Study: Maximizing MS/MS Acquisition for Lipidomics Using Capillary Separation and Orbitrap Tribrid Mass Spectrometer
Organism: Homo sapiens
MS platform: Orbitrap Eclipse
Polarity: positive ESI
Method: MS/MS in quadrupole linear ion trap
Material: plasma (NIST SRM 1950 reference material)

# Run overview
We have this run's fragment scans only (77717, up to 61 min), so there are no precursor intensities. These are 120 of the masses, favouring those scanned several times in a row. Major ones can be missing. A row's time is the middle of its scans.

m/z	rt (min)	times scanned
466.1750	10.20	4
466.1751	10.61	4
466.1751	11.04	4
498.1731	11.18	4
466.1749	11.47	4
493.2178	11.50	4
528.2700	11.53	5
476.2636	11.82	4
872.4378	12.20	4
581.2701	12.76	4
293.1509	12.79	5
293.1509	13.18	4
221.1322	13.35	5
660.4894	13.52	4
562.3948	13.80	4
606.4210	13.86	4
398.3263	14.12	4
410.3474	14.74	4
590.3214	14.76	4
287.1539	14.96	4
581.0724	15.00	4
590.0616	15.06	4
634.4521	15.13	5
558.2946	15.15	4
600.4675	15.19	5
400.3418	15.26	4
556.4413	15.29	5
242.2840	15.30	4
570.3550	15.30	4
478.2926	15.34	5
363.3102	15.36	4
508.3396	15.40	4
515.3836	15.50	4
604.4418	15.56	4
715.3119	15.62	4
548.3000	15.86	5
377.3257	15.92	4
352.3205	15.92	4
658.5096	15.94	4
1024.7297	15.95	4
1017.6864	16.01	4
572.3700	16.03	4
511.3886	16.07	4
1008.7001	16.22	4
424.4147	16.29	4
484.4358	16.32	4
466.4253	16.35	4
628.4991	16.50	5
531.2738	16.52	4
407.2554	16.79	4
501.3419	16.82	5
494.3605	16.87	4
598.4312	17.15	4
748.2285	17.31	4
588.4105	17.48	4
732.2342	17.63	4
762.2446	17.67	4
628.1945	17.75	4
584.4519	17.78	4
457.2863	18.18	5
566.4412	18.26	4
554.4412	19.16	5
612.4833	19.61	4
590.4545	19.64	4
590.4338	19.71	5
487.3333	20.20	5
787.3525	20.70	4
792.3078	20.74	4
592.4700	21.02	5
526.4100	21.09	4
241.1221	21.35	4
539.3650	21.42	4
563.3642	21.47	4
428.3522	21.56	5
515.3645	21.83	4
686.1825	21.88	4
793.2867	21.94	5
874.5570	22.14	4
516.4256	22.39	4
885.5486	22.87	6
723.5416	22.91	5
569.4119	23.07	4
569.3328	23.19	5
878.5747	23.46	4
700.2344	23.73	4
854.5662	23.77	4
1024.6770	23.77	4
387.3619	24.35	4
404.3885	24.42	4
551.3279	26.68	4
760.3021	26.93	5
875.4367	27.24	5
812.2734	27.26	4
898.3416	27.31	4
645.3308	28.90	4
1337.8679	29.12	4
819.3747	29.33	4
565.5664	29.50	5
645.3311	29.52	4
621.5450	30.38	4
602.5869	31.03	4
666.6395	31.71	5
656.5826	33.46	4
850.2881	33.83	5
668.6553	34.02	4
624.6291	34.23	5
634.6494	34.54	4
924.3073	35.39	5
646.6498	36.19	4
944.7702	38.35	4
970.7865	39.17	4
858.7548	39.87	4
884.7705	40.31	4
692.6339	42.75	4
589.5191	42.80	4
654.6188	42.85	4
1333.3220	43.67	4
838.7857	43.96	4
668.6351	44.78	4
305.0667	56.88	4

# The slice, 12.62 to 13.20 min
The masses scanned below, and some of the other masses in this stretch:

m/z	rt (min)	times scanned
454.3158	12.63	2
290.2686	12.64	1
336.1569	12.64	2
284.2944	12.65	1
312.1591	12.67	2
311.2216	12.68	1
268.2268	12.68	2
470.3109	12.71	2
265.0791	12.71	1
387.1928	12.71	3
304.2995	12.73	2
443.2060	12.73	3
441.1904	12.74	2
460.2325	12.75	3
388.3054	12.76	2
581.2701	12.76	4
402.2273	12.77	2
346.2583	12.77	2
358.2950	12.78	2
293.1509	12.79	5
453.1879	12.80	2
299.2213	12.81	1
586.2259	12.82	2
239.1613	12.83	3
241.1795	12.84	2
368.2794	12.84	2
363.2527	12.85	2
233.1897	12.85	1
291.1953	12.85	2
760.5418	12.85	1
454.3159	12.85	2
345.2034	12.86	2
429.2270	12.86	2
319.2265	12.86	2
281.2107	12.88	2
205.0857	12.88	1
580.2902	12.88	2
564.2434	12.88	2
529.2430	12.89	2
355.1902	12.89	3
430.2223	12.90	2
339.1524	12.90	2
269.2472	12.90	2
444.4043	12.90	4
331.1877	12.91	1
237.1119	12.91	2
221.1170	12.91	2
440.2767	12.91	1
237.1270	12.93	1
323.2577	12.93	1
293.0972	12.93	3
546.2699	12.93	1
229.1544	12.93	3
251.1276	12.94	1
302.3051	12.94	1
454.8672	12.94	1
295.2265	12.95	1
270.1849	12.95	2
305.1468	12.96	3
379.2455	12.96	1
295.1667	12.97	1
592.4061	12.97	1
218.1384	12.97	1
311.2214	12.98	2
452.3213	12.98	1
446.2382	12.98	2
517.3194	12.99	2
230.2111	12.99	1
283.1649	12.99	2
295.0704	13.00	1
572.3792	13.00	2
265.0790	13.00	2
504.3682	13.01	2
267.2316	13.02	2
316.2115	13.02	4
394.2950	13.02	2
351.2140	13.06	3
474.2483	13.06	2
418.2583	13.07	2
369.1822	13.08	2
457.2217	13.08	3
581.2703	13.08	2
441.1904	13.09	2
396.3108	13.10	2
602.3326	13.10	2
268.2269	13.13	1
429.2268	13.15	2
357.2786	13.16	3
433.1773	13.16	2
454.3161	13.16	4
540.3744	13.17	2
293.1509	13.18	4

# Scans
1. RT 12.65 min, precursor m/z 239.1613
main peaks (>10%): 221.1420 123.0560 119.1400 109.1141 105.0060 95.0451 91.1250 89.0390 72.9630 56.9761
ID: No confident match or formula.

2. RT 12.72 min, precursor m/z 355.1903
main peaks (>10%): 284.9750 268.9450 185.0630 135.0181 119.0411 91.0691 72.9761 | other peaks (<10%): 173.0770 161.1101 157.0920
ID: Likely siloxane background ion. A better scan would help confirm this. Confidence 0.93.

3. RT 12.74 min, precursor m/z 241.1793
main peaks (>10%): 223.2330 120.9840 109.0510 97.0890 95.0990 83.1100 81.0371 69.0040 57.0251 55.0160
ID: Unassigned.

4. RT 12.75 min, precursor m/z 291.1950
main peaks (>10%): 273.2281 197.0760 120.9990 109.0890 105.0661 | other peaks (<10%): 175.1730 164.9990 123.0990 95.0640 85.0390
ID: Unknown.

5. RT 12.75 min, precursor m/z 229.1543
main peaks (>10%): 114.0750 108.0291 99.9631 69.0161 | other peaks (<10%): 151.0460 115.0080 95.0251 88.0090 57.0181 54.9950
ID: Ion formula probably C11H21N2O3+. A better scan would help confirm this. Some main peaks are unassigned, so the spectrum may be mixed.

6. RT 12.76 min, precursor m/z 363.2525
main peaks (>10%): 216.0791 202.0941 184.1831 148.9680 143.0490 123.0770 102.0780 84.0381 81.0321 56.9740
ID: Ion formula probably C22H35O4+. A better scan would help confirm this. Some main peaks are unassigned, so the spectrum may be mixed.

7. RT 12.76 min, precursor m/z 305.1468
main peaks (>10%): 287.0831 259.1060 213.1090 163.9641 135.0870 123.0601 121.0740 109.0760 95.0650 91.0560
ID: Ion formula probably C14H22N2NaO4+. Another ion of the same compound would help confirm this.

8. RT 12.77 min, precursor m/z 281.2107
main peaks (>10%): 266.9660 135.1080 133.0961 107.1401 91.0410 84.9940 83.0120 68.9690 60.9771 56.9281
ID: No confident match or formula.

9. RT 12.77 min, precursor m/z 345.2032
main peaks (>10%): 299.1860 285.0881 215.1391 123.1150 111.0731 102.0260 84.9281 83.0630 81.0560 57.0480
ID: No annotation.

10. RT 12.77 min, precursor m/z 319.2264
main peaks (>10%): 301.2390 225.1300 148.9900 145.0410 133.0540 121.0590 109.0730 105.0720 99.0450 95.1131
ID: Ion formula probably C20H31O3+. A better scan would help confirm this.

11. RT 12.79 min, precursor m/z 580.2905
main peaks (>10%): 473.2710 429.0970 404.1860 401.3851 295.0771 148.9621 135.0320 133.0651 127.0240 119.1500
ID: Not annotated.

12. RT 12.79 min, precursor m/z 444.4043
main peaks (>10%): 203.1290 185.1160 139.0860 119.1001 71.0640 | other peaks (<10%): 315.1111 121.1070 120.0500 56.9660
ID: Ion formula probably C26H54NO4+.

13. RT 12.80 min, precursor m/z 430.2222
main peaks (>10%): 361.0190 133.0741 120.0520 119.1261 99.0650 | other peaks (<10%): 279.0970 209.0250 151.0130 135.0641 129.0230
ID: Ion formula probably C24H32NO6+. A better scan would help confirm this.

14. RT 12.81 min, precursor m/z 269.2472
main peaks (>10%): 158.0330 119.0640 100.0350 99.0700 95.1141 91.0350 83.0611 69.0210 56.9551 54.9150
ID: No annotation.

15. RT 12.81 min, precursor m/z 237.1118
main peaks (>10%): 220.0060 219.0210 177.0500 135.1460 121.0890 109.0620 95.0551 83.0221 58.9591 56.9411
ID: Unassigned.

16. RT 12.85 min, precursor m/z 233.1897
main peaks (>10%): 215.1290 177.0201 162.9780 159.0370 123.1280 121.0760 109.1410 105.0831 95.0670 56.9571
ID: No annotation.

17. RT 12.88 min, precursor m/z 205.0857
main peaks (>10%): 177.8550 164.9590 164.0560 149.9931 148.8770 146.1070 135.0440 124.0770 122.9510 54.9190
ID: No annotation.

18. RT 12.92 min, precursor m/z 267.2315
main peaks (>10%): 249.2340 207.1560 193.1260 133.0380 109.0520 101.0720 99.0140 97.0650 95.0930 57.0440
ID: Unknown.

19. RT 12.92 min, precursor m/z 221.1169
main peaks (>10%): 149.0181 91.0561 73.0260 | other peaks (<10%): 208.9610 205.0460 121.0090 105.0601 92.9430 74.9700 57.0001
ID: Ion formula probably C13H17O3+. A better scan would help confirm this. Some main peaks are unassigned, so the spectrum may be mixed.

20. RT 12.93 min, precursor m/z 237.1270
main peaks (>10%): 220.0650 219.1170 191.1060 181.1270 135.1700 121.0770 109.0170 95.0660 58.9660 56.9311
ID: Precursor loses H2O to 219.1170.

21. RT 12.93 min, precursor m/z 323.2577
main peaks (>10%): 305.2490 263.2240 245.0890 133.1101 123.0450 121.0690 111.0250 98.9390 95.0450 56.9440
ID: Ion formula probably C20H35O3+.

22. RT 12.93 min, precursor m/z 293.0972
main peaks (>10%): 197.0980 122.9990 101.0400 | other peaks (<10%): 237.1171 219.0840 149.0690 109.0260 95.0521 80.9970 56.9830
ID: Ion formula C19H14FO2+; adduct and structure open. A better scan would help confirm this.

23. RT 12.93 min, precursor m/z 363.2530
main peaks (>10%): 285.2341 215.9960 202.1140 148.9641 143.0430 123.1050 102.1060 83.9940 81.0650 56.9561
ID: Ion formula probably C22H35O4+. Some main peaks are unassigned, so the spectrum may be mixed.

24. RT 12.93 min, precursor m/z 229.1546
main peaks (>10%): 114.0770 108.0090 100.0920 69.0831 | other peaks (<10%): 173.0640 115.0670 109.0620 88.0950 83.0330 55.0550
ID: Ion formula probably C11H21N2O3+. A better scan would help confirm this. Some main peaks are unassigned, so the spectrum may be mixed.

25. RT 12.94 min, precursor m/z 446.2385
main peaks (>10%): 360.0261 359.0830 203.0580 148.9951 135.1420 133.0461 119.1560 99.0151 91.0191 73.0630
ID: Ion formula probably C21H36NO9+. A better scan would help confirm this. Some main peaks are unassigned, so the spectrum may be mixed.

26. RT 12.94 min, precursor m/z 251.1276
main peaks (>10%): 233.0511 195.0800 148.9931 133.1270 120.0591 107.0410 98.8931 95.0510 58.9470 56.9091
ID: Ion formula probably C14H19O4+. Some main peaks are unassigned, so the spectrum may be mixed.

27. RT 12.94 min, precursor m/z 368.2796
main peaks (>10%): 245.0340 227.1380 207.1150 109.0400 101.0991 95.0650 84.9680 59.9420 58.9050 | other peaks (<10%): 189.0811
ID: Ion formula probably C21H38NO4+. Some main peaks are unassigned, so the spectrum may be mixed.

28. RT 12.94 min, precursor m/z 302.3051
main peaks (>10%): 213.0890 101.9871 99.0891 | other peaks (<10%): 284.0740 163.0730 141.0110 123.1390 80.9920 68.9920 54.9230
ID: Ion formula probably C18H40NO2+. Some main peaks are unassigned, so the spectrum may be mixed.

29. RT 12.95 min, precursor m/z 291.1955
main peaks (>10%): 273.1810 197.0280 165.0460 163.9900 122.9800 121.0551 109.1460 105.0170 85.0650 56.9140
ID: Ion formula probably C18H27O3+. Some main peaks are unassigned, so the spectrum may be mixed.

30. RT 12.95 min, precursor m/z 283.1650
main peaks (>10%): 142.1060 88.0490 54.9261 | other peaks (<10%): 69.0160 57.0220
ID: Ion formula probably C14H23N2O4+. A better scan would help confirm this. Some main peaks are unassigned, so the spectrum may be mixed.

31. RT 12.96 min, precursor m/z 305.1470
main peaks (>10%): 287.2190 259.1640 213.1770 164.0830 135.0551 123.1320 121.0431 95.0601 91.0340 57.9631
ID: Ion formula probably C14H22N2NaO4+. Another ion of the same compound would help confirm this.

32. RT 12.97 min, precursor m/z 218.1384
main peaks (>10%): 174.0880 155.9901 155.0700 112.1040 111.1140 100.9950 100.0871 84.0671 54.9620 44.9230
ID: Ion formula probably C10H20NO4+.

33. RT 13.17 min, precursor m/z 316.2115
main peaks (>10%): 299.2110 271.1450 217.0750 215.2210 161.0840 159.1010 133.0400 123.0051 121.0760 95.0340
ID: Ion formula C16H30NO5+; adduct and structure open. A better scan would help confirm this. Some main peaks are unassigned, so the spectrum may be mixed.

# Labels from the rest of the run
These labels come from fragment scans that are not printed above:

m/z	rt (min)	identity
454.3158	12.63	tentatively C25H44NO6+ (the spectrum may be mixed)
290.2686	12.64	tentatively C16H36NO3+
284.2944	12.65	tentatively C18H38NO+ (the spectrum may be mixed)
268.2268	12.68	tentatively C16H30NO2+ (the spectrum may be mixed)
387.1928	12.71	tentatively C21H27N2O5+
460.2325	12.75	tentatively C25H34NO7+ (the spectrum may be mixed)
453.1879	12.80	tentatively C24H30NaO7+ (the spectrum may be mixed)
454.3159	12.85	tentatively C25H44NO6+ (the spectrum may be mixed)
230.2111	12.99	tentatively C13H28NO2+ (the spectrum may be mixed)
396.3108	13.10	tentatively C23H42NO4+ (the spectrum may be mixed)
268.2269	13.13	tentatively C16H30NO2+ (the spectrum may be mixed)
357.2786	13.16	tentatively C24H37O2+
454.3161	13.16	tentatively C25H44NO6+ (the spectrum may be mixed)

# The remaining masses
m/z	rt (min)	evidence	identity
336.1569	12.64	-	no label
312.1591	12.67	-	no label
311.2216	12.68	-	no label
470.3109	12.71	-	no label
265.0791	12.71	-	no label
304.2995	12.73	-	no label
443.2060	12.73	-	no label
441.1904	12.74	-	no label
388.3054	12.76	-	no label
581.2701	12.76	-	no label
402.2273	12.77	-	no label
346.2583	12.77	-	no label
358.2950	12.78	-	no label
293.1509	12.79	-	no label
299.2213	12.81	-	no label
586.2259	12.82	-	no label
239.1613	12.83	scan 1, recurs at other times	no label (perhaps background, or a peak's tail)
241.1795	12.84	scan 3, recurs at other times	no label (perhaps background, or a peak's tail)
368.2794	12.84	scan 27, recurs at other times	tentatively C21H38NO4+ (the spectrum may be mixed) (perhaps background, or a peak's tail)
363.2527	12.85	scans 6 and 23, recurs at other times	tentatively C22H35O4+ (the spectrum may be mixed) (perhaps background, or a peak's tail)
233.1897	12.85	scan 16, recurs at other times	no label (perhaps background, or a peak's tail)
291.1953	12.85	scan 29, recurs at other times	tentatively C18H27O3+ (the spectrum may be mixed) (perhaps background, or a peak's tail)
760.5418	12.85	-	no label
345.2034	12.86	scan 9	no label
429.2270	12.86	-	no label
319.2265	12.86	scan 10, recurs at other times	tentatively C20H31O3+ (perhaps background, or a peak's tail)
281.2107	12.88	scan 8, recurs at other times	no label (perhaps background, or a peak's tail)
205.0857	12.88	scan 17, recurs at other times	no label (perhaps background, or a peak's tail)
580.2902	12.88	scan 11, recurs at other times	no label (perhaps background, or a peak's tail)
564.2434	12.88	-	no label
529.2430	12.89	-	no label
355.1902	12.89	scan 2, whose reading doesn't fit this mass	no label
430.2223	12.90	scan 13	tentatively C24H32NO6+
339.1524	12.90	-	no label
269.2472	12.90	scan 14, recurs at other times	no label (perhaps background, or a peak's tail)
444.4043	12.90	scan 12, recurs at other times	tentatively C26H54NO4+ (perhaps background, or a peak's tail)
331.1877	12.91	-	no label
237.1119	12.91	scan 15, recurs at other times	no label (perhaps background, or a peak's tail)
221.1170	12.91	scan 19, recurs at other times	tentatively C13H17O3+ (the spectrum may be mixed) (perhaps background, or a peak's tail)
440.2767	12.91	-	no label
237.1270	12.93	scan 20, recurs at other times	no label (perhaps background, or a peak's tail)
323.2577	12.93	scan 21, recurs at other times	tentatively C20H35O3+ (perhaps background, or a peak's tail)
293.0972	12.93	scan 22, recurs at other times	probably C19H14FO2+ (perhaps background, or a peak's tail)
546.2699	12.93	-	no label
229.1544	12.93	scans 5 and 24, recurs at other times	tentatively C11H21N2O3+ (the spectrum may be mixed) (perhaps background, or a peak's tail)
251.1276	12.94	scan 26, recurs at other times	tentatively C14H19O4+ (the spectrum may be mixed) (perhaps background, or a peak's tail)
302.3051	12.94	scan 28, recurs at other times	tentatively C18H40NO2+ (the spectrum may be mixed) (perhaps background, or a peak's tail)
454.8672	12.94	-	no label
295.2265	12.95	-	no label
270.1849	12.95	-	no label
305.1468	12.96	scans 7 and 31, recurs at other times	tentatively C14H22N2NaO4+ (perhaps background, or a peak's tail)
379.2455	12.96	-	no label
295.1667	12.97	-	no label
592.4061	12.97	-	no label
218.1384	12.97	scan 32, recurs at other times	tentatively C10H20NO4+ (perhaps background, or a peak's tail)
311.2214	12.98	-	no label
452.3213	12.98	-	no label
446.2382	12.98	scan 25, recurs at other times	tentatively C21H36NO9+ (the spectrum may be mixed) (perhaps background, or a peak's tail)
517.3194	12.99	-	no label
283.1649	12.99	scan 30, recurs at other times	tentatively C14H23N2O4+ (the spectrum may be mixed) (perhaps background, or a peak's tail)
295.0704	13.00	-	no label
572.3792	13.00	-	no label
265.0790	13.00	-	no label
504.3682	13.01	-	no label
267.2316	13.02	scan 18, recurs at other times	no label (perhaps background, or a peak's tail)
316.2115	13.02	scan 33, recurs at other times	probably C16H30NO5+ (the spectrum may be mixed) (perhaps background, or a peak's tail)
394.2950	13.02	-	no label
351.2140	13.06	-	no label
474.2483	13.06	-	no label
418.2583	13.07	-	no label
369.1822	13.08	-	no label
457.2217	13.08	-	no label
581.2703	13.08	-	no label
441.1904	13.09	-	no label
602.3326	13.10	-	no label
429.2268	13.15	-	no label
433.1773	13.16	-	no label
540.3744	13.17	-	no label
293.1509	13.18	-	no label